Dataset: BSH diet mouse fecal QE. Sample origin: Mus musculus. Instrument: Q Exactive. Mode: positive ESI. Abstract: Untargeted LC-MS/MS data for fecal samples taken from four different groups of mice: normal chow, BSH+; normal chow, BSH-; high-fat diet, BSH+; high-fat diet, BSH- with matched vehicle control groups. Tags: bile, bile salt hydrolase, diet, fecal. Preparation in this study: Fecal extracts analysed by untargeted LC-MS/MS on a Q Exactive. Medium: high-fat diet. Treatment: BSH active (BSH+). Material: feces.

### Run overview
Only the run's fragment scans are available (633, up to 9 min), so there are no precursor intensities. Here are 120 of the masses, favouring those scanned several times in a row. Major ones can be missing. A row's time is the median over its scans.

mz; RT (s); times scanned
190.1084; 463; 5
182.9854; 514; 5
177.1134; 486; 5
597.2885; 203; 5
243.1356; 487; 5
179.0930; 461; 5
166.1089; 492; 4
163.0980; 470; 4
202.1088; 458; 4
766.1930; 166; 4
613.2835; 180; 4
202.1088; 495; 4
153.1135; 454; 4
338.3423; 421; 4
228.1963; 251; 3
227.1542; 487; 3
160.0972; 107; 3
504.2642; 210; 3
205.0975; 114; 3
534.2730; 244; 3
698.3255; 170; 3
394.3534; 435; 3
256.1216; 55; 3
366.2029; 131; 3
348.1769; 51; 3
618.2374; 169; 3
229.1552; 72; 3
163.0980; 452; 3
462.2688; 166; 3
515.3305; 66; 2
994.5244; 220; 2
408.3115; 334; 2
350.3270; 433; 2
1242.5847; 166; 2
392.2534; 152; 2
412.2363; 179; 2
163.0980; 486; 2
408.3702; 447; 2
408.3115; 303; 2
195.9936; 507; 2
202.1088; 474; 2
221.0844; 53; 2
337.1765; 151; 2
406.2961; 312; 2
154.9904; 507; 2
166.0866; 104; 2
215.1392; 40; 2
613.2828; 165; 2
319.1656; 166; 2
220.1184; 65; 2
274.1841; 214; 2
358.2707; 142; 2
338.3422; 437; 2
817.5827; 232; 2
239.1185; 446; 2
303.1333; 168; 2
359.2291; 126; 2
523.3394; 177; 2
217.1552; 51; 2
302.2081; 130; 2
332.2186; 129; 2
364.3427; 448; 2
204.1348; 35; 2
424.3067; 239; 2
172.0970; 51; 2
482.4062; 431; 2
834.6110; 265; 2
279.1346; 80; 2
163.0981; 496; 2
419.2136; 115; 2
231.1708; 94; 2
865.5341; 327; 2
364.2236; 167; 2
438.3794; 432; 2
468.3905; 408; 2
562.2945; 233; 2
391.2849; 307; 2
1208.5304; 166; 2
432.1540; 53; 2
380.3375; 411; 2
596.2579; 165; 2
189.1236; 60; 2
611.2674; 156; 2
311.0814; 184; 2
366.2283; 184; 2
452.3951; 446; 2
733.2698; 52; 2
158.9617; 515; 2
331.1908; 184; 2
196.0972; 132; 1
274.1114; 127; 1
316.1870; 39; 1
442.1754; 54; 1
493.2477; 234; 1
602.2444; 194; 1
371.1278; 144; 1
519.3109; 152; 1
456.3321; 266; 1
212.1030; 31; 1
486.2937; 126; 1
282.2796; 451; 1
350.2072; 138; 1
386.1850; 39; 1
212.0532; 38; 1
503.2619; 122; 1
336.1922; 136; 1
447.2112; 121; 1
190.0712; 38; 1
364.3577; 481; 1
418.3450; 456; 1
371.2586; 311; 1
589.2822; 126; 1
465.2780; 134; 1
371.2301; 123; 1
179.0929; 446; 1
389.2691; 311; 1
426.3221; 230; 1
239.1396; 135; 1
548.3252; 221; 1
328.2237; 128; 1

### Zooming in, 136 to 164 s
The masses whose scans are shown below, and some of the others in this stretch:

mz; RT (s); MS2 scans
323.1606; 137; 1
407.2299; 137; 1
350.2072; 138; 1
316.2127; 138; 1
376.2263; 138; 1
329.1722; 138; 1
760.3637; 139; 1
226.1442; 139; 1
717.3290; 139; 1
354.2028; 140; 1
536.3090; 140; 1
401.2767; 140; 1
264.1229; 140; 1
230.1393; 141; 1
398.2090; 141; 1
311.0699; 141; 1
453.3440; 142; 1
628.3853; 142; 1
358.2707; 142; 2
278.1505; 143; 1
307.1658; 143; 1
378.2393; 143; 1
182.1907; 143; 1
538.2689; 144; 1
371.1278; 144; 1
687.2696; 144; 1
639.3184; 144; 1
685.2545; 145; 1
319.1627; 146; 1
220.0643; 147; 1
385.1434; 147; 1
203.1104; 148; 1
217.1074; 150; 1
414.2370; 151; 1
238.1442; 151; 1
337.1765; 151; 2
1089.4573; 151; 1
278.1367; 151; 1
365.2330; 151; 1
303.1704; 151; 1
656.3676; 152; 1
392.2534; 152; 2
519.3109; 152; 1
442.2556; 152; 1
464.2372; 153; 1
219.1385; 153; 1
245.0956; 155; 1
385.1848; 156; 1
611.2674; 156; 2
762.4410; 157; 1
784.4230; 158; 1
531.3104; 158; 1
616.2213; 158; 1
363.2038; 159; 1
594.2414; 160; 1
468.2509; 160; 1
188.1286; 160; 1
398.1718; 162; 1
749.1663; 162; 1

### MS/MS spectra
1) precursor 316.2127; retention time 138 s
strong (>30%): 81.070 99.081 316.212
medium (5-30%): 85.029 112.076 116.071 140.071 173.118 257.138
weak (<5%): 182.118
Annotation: The ion is C16H30NO5+. This scan alone may not settle the call. (p = 0.96).
Fragment ions:
m/z 81.070 C6H9+
m/z 85.029 C4H5O2+
m/z 99.081 C6H11O+
m/z 112.076 C6H10NO+
m/z 116.071 C5H10NO2+
m/z 140.071 C7H10NO2+
m/z 173.118 C9H17O3+
m/z 182.118 C10H16NO2+
m/z 257.138 C13H21O5+
m/z 316.212 C16H30NO5+ precursor

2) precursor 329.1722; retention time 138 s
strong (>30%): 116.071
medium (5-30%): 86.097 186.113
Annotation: Likely formula C15H24N2O6 ([M+H]+, ion C15H25N2O6+). (p = 1.00).
Fragment ions:
m/z 86.097 C5H12N+
m/z 116.071 C5H10NO2+
m/z 186.113 C9H16NO3+
Candidates for C15H24N2O6 [M+H]+, with the chance of each:
CCC(C)C(NC(=O)CCC(=O)O)C(=O)N1CCCC1C(=O)O (in silico): 0.16
CC(C)CC(NC(=O)CC(O)C=O)C(=O)N1CCCC1C(=O)O: 0.05
something else: 0.79

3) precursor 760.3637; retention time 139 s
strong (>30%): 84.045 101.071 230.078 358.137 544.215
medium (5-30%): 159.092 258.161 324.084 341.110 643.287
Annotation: Likely formula C34H49N9O11 ([M+H]+, ion C34H50N9O11+). (p = 0.95).
Fragment ions:
m/z 84.045 C4H6NO+
m/z 101.071 C4H9N2O+
m/z 159.092 C10H11N2+
m/z 258.161 C15H20N3O+
m/z 544.215 C24H30N7O8+
Candidates for C34H49N9O11 [M+H]+, with the chance of each:
CC(C)C(NC(=O)C(NC(=O)C(Cc1c[nH]c2ccccc12)NC(=O)C(CCC(N)=O)NC(=O)C(CC(=O)O)NC(=O)C(N)CC(N)=O)C(C)C)C(=O)O (in silico): 0.20
something else: 0.80

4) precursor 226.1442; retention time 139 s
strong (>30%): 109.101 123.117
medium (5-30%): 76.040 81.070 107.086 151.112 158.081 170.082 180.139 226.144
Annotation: The ion is C12H20NO3+. (p = 1.00).
Fragment ions:
m/z 76.040 C2H6NO2+
m/z 81.070 C6H9+
m/z 107.086 C8H11+
m/z 109.101 C8H13+
m/z 123.117 C9H15+
m/z 151.112 C10H15O+
m/z 158.081 C7H12NO3+
m/z 170.082 C8H12NO3+
m/z 180.139 C11H18NO+
m/z 226.144 C12H20NO3+ precursor

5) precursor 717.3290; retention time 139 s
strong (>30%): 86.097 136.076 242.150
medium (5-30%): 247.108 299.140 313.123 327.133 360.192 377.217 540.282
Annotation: Ion formula probably C34H49N6O9S+. (p = 0.56).
Fragment ions:
m/z 86.097 C5H12N+
m/z 136.076 C8H10NO+
m/z 242.150 C11H20N3O3+
m/z 247.108 C13H15N2O3+
m/z 377.217 C18H33O8+

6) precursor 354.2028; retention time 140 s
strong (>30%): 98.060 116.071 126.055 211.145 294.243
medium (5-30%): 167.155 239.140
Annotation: Likely formula C17H27N3O5 ([M+H]+, ion C17H28N3O5+). (p = 0.94). Likely class: Carboxylic acids and derivatives.
Fragment ions:
m/z 98.060 C5H8NO+
m/z 116.071 C5H10NO2+
m/z 126.055 C6H8NO2+
m/z 167.155 C10H19N2+
m/z 211.145 C11H19N2O2+
m/z 239.140 C12H19N2O3+
Candidates for C17H27N3O5 [M+H]+, with the chance of each:
CCC(C)C(NC(=O)C1CCCN1C=O)C(=O)N1CCCC1C(=O)O (in silico): 0.12
CC(C)CC(NC(=O)C1CCCN1C=O)C(=O)N1CCCC1C(=O)O (in silico): 0.06
something else: 0.82

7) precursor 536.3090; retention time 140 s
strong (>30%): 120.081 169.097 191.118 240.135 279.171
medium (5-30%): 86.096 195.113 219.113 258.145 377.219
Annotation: Fragments with one fitting formula: 169.097 C8H13N2O2+, 120.081 C8H10N+, 86.096 C5H12N+. Possible markers: 120.081 (phenylalanine immonium). Candidate ion formulas, none certain: C26H42N5O7+, score 0.14.

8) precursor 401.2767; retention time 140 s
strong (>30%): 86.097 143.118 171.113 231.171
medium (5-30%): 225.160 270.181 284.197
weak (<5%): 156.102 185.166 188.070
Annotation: Likely formula C19H36N4O5 ([M+H]+, ion C19H37N4O5+). (p = 0.90).
Fragment ions:
m/z 86.097 C5H12N+
m/z 143.118 C7H15N2O+
m/z 156.102 C8H14NO2+
m/z 171.113 C8H15N2O2+
m/z 185.166 C10H21N2O+
m/z 188.070 C11H10NO2+
m/z 225.160 C12H21N2O2+
m/z 231.171 C11H23N2O3+
m/z 270.181 C13H24N3O3+
m/z 284.197 C14H26N3O3+

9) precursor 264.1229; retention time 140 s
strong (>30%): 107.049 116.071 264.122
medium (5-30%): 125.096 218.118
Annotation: Likely formula C14H17NO4 ([M+H]+, ion C14H18NO4+). (p = 0.99).
Fragment ions:
m/z 107.049 C7H7O+
m/z 116.071 C5H10NO2+
m/z 125.096 C8H13O+
m/z 218.118 C13H16NO2+
m/z 264.122 C14H18NO4+ precursor
Candidates for C14H17NO4 [M+H]+, with the chance of each:
O=C(O)C1CCCN1C(=O)CCc1ccc(O)cc1 (in silico): 0.21
something else: 0.79

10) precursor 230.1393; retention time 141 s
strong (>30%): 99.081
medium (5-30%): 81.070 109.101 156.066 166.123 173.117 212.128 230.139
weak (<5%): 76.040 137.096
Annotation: The ion is C11H20NO4+. (p = 1.00). Likely class: Carboxylic acids and derivatives.
Fragment ions:
m/z 76.040 C2H6NO2+
m/z 81.070 C6H9+
m/z 99.081 C6H11O+
m/z 109.101 C8H13+
m/z 137.096 C9H13O+
m/z 156.066 C7H10NO3+
m/z 166.123 C10H16NO+
m/z 173.117 C9H17O3+
m/z 212.128 C11H18NO3+
m/z 230.139 C11H20NO4+ precursor

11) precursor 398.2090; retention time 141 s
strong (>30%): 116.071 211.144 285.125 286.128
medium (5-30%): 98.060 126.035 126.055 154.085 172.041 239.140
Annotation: Likely formula C17H33N3O4S ([M+Na]+, ion C17H33N3NaO4S+). (p = 0.92). Likely class: Carboxylic acids and derivatives. Another ion of the same compound would help confirm this.
Fragment ions:
m/z 98.060 C5H8NO+
m/z 116.071 C5H10NO2+
m/z 126.035 C4H9NNaS+
m/z 126.055 C6H8NO2+
m/z 154.085 C6H13NNaO2+
m/z 172.041 C5H11NNaO2S+
m/z 211.144 C11H19N2O2+
m/z 285.125 C11H22N2NaO3S+

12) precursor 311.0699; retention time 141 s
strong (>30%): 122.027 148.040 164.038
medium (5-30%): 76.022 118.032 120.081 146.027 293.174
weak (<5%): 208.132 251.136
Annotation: Likely formula C13H14N2O5S ([M+H]+, ion C13H15N2O5S+). (p = 0.98).
Fragment ions:
m/z 76.022 C2H6NS+
m/z 118.032 C4H8NOS+
m/z 120.081 C8H10N+
m/z 122.027 C3H8NO2S+
m/z 146.027 C5H8NO2S+
m/z 148.040 C8H6NO2+
m/z 164.038 C5H10NO3S+

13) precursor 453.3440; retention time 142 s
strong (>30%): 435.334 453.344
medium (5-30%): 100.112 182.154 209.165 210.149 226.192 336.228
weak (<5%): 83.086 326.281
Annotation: The ion is C24H45N4O4+. (p = 1.00).
Fragment ions:
m/z 83.086 C6H11+
m/z 100.112 C6H14N+
m/z 182.154 C11H20NO+
m/z 209.165 C12H21N2O+
m/z 210.149 C12H20NO2+
m/z 226.192 C12H24N3O+
m/z 326.281 C18H36N3O2+
m/z 336.228 C18H30N3O3+
m/z 435.334 C24H43N4O3+
m/z 453.344 C24H45N4O4+ precursor

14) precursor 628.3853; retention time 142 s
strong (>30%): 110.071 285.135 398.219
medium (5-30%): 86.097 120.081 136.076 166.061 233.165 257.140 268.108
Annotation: Fragments with one fitting formula: 136.076 C8H10NO+, 120.081 C8H10N+, 110.071 C5H8N3+, 86.097 C5H12N+. Possible markers: 136.076 (tyrosine immonium), 120.081 (phenylalanine immonium), 110.071 (histidine immonium).

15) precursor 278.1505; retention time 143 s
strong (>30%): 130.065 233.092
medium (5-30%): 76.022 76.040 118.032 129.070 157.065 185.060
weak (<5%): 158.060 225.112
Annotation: Likely formula C14H16N2O3 ([M+NH4]+, ion C14H20N3O3+). (p = 0.73).
Fragment ions:
m/z 76.040 C2H6NO2+
m/z 129.070 C10H9+
m/z 130.065 C9H8N+
m/z 157.065 C11H9O+
m/z 158.060 C10H8NO+
m/z 185.060 C12H9O2+
m/z 233.092 C12H13N2O3+

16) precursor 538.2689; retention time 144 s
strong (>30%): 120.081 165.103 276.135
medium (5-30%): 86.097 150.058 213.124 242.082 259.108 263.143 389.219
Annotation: Fragments with one fitting formula: 165.103 C9H13N2O+, 120.081 C8H10N+, 86.097 C5H12N+. Possible markers: 120.081 (phenylalanine immonium).

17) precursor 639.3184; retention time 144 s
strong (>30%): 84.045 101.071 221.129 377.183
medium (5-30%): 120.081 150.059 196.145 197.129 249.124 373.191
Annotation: Likely formula C29H46N6O8S ([M+H]+, ion C29H47N6O8S+). (p = 0.99).
Fragment ions:
m/z 84.045 C4H6NO+
m/z 101.071 C4H9N2O+
m/z 120.081 C8H10N+
m/z 150.059 C5H12NO2S+
m/z 196.145 C10H18N3O+
m/z 197.129 C10H17N2O2+
m/z 221.129 C12H17N2O2+
m/z 249.124 C13H17N2O3+

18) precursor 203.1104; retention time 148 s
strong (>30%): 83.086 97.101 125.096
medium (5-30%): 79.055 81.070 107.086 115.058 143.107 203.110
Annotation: Ion formula probably C10H19O2S+. (p = 0.84).
Fragment ions:
m/z 79.055 C6H7+
m/z 81.070 C6H9+
m/z 83.086 C6H11+
m/z 97.101 C7H13+
m/z 107.086 C8H11+
m/z 115.058 C6H11S+
m/z 125.096 C8H13O+
m/z 143.107 C8H15O2+
m/z 203.110 C10H19O2S+ precursor

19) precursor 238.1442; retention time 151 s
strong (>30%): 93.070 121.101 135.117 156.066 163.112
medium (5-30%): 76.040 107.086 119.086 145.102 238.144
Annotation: The ion is C13H20NO3+. (p = 0.99).
Fragment ions:
m/z 76.040 C2H6NO2+
m/z 93.070 C7H9+
m/z 107.086 C8H11+
m/z 119.086 C9H11+
m/z 121.101 C9H13+
m/z 135.117 C10H15+
m/z 145.102 C11H13+
m/z 156.066 C7H10NO3+
m/z 163.112 C11H15O+
m/z 238.144 C13H20NO3+ precursor

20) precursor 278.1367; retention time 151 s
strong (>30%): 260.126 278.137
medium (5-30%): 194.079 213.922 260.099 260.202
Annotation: Likely formula C13H21NO4 ([M+Na]+, ion C13H21NNaO4+). (p = 0.94).
Fragment ions:
m/z 194.079 C8H13NNaO3+
m/z 260.126 C13H19NNaO3+
m/z 278.137 C13H21NNaO4+ precursor

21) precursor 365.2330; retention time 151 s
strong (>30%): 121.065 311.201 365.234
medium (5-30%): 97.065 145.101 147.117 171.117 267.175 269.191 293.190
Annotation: Likely formula C21H32O5 ([M+H]+, ion C21H33O5+). (p = 0.95).
Fragment ions:
m/z 97.065 C6H9O+
m/z 121.065 C8H9O+
m/z 145.101 C11H13+
m/z 147.117 C11H15+
m/z 171.117 C13H15+
m/z 267.175 C19H23O+
m/z 269.191 C19H25O+
m/z 293.190 C21H25O+
m/z 311.201 C21H27O2+
m/z 365.234 C21H33O5+ precursor
Candidates for C21H32O5 [M+H]+, with the chance of each:
20alpha-Dihydrocortisol, CC12CCC(=O)C=C1CCC1C2C(O)CC2(C)C1CCC2(O)C(O)CO: 0.46
CC12C(=CC(=O)CC1O)CCC1C2CCC2(C)C1CCC2(O)C(O)CO: 0.08
something else: 0.46

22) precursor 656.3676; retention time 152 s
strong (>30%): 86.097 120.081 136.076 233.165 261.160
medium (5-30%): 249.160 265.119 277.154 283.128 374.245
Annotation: Likely formula C34H49N5O8 ([M+H]+, ion C34H50N5O8+). (p = 1.00).
Fragment ions:
m/z 86.097 C5H12N+
m/z 120.081 C8H10N+
m/z 136.076 C8H10NO+
m/z 233.165 C14H21N2O+
m/z 249.160 C14H21N2O2+
m/z 261.160 C15H21N2O2+
m/z 265.119 C13H17N2O4+
m/z 277.154 C15H21N2O3+
m/z 283.128 C13H19N2O5+
m/z 374.245 C21H32N3O3+
Candidates for C34H49N5O8 [M+H]+, with the chance of each:
CC(C)CC(NC(=O)C(N)Cc1ccccc1)C(=O)NC(CC(C)C)C(=O)NC(Cc1ccc(O)cc1)C(=O)NC(C(=O)O)C(C)O (in silico): 0.11
something else: 0.89

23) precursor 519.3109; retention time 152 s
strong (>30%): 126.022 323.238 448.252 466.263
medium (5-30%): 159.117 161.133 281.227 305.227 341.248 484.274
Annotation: Likely formula C25H43NO7S ([M+NH4]+, ion C25H47N2O7S+). (p = 0.96).
Fragment ions:
m/z 126.022 C2H8NO3S+
m/z 159.117 C12H15+
m/z 161.133 C12H17+
m/z 281.227 C21H29+
m/z 341.248 C23H33O2+
m/z 448.252 C25H38NO4S+
m/z 466.263 C25H40NO5S+
m/z 484.274 C25H42NO6S+
Candidates for C25H43NO7S [M+NH4]+, with the chance of each:
CC(CC(=O)NCCS(=O)(=O)O)C1CCC2C3C(O)CC4CC(O)CCC4(C)C3CC(O)C12C: 0.16
CC(CC(=O)NCCS(=O)(=O)O)C1CCC2C3C(O)C(O)C4CC(O)CCC4(C)C3CCC12C (in silico): 0.12
CC12CCC(O)CC1CC(O)C1C2CC(O)C2(C)C(CCCC(=O)NCCS(=O)(=O)O)CCC12: 0.04
something else: 0.68

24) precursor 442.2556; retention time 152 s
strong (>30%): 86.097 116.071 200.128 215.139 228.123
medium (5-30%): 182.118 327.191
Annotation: Likely formula C21H35N3O7 ([M+H]+, ion C21H36N3O7+). (p = 0.98).
Fragment ions:
m/z 86.097 C5H12N+
m/z 116.071 C5H10NO2+
m/z 182.118 C10H16NO2+
m/z 200.128 C10H18NO3+
m/z 215.139 C10H19N2O3+
m/z 228.123 C11H18NO4+
m/z 327.191 C16H27N2O5+
Candidates for C21H35N3O7 [M+H]+, with the chance of each:
CC(C)CC(NC(=O)CCCC(=O)O)C(=O)NC(C(=O)N1CCCC1C(=O)O)C(C)C (in silico): 0.07
CCC(C)C(NC(=O)CCCC(=O)O)C(=O)NC(C(=O)N1CCCC1C(=O)O)C(C)C (in silico): 0.04
COC(=O)CCC(=O)NC(CC(C)C)C(=O)NC(C(=O)N1CCCC1C(=O)O)C(C)C: 0.04
something else: 0.85

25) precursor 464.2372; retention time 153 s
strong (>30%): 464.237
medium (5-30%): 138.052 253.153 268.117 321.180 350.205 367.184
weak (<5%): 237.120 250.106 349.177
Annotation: Elutes with scan 24, and the two masses fit one molecule, C21H35N3O7, as [M+H]+ there and [M+Na]+ here. The ion is then C21H35N3NaO7+.
Fragment ions:
m/z 138.052 C5H9NNaO2+
m/z 237.120 C10H18N2NaO3+
m/z 250.106 C11H17NNaO4+
m/z 253.153 C11H22N2NaO3+
m/z 268.117 C11H19NNaO5+
m/z 349.177 C18H25N2O5+
m/z 350.205 C16H29N3NaO4+
m/z 367.184 C16H28N2NaO6+
m/z 464.237 C21H35N3NaO7+ precursor
Candidates for C21H35N3O7 [M+Na]+, with the chance of each:
CC(C)CC(NC(=O)CCCC(=O)O)C(=O)NC(C(=O)N1CCCC1C(=O)O)C(C)C (in silico): 0.17
COC(=O)CCC(=O)NC(CC(C)C)C(=O)NC(C(=O)N1CCCC1C(=O)O)C(C)C: 0.04
CCC(C)C(NC(=O)CCCC(=O)O)C(=O)NC(C(=O)N1CCCC1C(=O)O)C(C)C (in silico): 0.03
something else: 0.76

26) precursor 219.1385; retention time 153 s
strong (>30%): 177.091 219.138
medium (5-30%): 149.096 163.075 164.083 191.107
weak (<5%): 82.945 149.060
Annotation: The ion is C14H19O2+. (p = 0.99).
Fragment ions:
m/z 149.060 C9H9O2+
m/z 149.096 C10H13O+
m/z 163.075 C10H11O2+
m/z 164.083 C10H12O2+•
m/z 177.091 C11H13O2+
m/z 191.107 C12H15O2+
m/z 219.138 C14H19O2+ precursor

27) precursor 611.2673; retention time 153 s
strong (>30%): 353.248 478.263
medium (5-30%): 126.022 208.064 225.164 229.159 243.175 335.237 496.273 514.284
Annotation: Likely formula C26H43NO10S2 ([M+NH4]+, ion C26H47N2O10S2+).

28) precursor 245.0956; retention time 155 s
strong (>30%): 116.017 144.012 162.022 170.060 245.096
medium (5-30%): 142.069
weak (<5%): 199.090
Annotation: Likely formula C10H16N2O3S ([M+H]+, ion C10H17N2O3S+). (p = 0.83).
Fragment ions:
m/z 116.017 C4H6NOS+
m/z 142.069 C7H12NS+
m/z 144.012 C5H6NO2S+
m/z 162.022 C5H8NO3S+
m/z 199.090 C9H15N2OS+
m/z 245.096 C10H17N2O3S+ precursor

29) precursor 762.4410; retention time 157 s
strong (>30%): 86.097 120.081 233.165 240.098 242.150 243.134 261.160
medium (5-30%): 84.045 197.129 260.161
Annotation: Likely formula C37H59N7O10 ([M+H]+, ion C37H60N7O10+). (p = 0.97).
Fragment ions:
m/z 84.045 C4H6NO+
m/z 86.097 C5H12N+
m/z 120.081 C8H10N+
m/z 197.129 C10H17N2O2+
m/z 233.165 C14H21N2O+
m/z 240.098 C10H14N3O4+
m/z 242.150 C11H20N3O3+
m/z 243.134 C11H19N2O4+
m/z 260.161 C11H22N3O4+
m/z 261.160 C15H21N2O2+

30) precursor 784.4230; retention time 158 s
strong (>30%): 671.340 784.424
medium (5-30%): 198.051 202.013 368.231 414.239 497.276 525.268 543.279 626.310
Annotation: Appears at about the same time as scan 29, and the two masses fit one molecule, C37H59N7O10, as [M+H]+ there and [M+Na]+ here. So this ion is probably C37H59N7NaO10+.

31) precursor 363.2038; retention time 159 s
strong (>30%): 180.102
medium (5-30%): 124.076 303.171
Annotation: Ion formula probably C18H27N4O4+. (p = 0.65).
Fragment ions:
m/z 124.076 C7H10NO+
m/z 180.102 C10H14NO2+
m/z 303.171 C17H23N2O3+

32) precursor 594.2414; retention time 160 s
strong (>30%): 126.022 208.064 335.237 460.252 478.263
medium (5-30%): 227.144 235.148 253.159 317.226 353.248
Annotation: Comes out with scan 27, and together they fit one molecule, C26H43NO10S2, as [M+NH4]+ there and [M+H]+ here. So this ion is probably C26H44NO10S2+.
Fragment ions:
m/z 126.022 C2H8NO3S+
m/z 208.064 C7H14NO4S+
m/z 227.144 C16H19O+
m/z 235.148 C18H19+
m/z 253.159 C18H21O+
m/z 317.226 C24H29+
m/z 335.237 C24H31O+
m/z 353.248 C24H33O2+
Candidates for C26H43NO10S2 [M+H]+, with the chance of each:
CC(CCC(=O)NCCS(=O)(=O)O)C1CCC2C3C(OS(=O)(=O)O)CC4CC(=O)CCC4(C)C3CC(O)C12C (in silico): 0.10
CC(CCC(=O)NCCS(=O)(=O)O)C1CCC2C3C(=O)CC4CC(OS(=O)(=O)O)CCC4(C)C3CC(O)C12C (in silico): 0.04
CC(CCC(=O)NCCS(=O)(=O)O)C1CCC2C3C(O)CC4CC(=O)CCC4(C)C3CC(OS(=O)(=O)O)C12C (in silico): 0.03
something else: 0.83

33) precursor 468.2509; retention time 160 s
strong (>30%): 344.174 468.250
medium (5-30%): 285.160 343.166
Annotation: Candidate ion formulas, none certain: C26H34N3O5+, score 0.23.

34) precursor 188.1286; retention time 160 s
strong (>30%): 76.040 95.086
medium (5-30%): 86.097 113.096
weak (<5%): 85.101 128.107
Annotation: Likely formula C9H17NO3 ([M+H]+, ion C9H18NO3+). (p = 0.97). Likely class: Carboxylic acids and derivatives.
Fragment ions:
m/z 76.040 C2H6NO2+
m/z 85.101 C6H13+
m/z 86.097 C5H12N+
m/z 95.086 C7H11+
m/z 113.096 C7H13O+
m/z 128.107 C7H14NO+
Candidates for C9H17NO3 [M+H]+, with the chance of each:
N-Heptanoylglycine, CCCCCCC(=O)NCC(=O)O: 0.46
4-methylhexanoylglycine, CCC(C)CCC(=O)NCC(=O)O: 0.14
CC(C)CCCC(=O)NCC(=O)O (in silico): 0.04
something else: 0.36

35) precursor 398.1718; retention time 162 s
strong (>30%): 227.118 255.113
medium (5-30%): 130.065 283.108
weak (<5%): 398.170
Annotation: Likely formula C21H23N3O5 ([M+H]+, ion C21H24N3O5+). (p = 0.95).
Fragment ions:
m/z 130.065 C9H8N+
m/z 227.118 C14H15N2O+
m/z 255.113 C15H15N2O2+
m/z 283.108 C16H15N2O3+
m/z 398.170 C21H24N3O5+ precursor

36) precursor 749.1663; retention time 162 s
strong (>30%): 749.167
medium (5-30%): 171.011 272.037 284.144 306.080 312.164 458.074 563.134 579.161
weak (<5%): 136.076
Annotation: Level 2: Acid Blue 9 | C37H36N2O9S3 | [M+H]+ | CCN(Cc1cccc(S(=O)(=O)[O-])c1)c1ccc(C(=C2C=CC(=[N+](CC)Cc3cccc(S(=O)(=O)O)c3)C=C2)c2ccccc2S(=O)(=O)O)cc1.
Fragment ions:
m/z 136.076 C8H10NO+
m/z 171.011 C7H7O3S+
m/z 284.144 C21H18N+
m/z 306.080 C15H16NO4S+
m/z 312.164 C16H26NO3S+
m/z 458.074 C22H20NO6S2+
m/z 749.167 C37H37N2O9S3+ precursor

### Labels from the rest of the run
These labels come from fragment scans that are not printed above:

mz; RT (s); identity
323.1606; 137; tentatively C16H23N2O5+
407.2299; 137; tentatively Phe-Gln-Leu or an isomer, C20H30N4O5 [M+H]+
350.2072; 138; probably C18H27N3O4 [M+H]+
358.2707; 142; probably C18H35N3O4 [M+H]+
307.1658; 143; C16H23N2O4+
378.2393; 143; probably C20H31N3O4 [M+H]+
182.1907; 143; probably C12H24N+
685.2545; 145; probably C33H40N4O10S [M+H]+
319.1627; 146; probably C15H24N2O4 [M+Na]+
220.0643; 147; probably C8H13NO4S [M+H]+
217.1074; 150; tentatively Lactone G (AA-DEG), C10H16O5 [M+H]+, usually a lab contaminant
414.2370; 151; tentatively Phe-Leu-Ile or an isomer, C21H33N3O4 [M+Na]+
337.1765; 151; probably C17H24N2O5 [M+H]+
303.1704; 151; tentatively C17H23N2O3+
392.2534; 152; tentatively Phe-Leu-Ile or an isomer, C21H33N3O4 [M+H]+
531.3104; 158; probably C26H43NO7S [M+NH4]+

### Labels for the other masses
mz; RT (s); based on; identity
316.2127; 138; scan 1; probably C16H30NO5+
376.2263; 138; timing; probably [M+H]+ of the molecule that gives 398.2090 (C17H33N3O4S)
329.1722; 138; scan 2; probably C15H24N2O6 [M+H]+
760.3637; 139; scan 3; probably C34H49N9O11 [M+H]+
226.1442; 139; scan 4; C12H20NO3+
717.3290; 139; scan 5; tentatively C34H49N6O9S+
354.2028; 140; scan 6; probably C17H27N3O5 [M+H]+
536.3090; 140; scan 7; no label
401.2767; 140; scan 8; probably C19H36N4O5 [M+H]+
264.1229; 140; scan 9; probably C14H17NO4 [M+H]+
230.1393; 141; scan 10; C11H20NO4+
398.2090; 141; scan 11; probably C17H33N3O4S [M+Na]+
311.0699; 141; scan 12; probably C13H14N2O5S [M+H]+
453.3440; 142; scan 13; C24H45N4O4+
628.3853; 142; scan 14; no label
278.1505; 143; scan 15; probably C14H16N2O3 [M+NH4]+
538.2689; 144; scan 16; no label
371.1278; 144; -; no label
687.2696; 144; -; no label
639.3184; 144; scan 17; probably C29H46N6O8S [M+H]+
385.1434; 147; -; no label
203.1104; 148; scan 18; tentatively C10H19O2S+
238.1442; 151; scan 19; C13H20NO3+
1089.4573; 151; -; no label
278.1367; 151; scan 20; probably C13H21NO4 [M+Na]+
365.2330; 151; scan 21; probably C21H32O5 [M+H]+
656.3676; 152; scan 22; probably C34H49N5O8 [M+H]+
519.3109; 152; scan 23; probably C25H43NO7S [M+NH4]+
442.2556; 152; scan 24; probably C21H35N3O7 [M+H]+
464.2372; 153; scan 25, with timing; probably [M+Na]+ of the molecule that gives 442.2556 (C21H35N3O7)
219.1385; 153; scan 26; C14H19O2+
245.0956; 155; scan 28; probably C10H16N2O3S [M+H]+
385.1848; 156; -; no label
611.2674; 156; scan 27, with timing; probably [M+NH4]+ of the molecule that gives 594.2414 (C26H43NO10S2)
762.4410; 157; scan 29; probably C37H59N7O10 [M+H]+
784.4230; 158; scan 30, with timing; probably [M+Na]+ of the molecule that gives 762.4410 (C37H59N7O10)
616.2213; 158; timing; probably [M+Na]+ of the molecule that gives 594.2414 (C26H43NO10S2)
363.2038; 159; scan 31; tentatively C18H27N4O4+
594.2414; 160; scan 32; probably C26H43NO10S2 [M+H]+
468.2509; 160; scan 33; no label
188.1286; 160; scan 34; probably C9H17NO3 [M+H]+
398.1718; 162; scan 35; probably C21H23N3O5 [M+H]+
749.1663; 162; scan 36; putatively Acid Blue 9, C37H36N2O9S3 [M+H]+, usually a lab contaminant

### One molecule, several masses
- At 141 s, 2 masses probably come from one molecule, C17H33N3O4S: 398.2090 [M+Na]+ and 376.2263 [M+H]+.
- At 152 s, 2 masses probably come from one molecule, C21H35N3O7: 442.2556 [M+H]+ and 464.2372 [M+Na]+.
- At 157 s, 2 masses probably come from one molecule, C37H59N7O10: 762.4410 [M+H]+ and 784.4230 [M+Na]+.
- At 160 s, 3 masses probably come from one molecule, C26H43NO10S2: 594.2414 [M+H]+, 616.2213 [M+Na]+ and 611.2674 [M+NH4]+.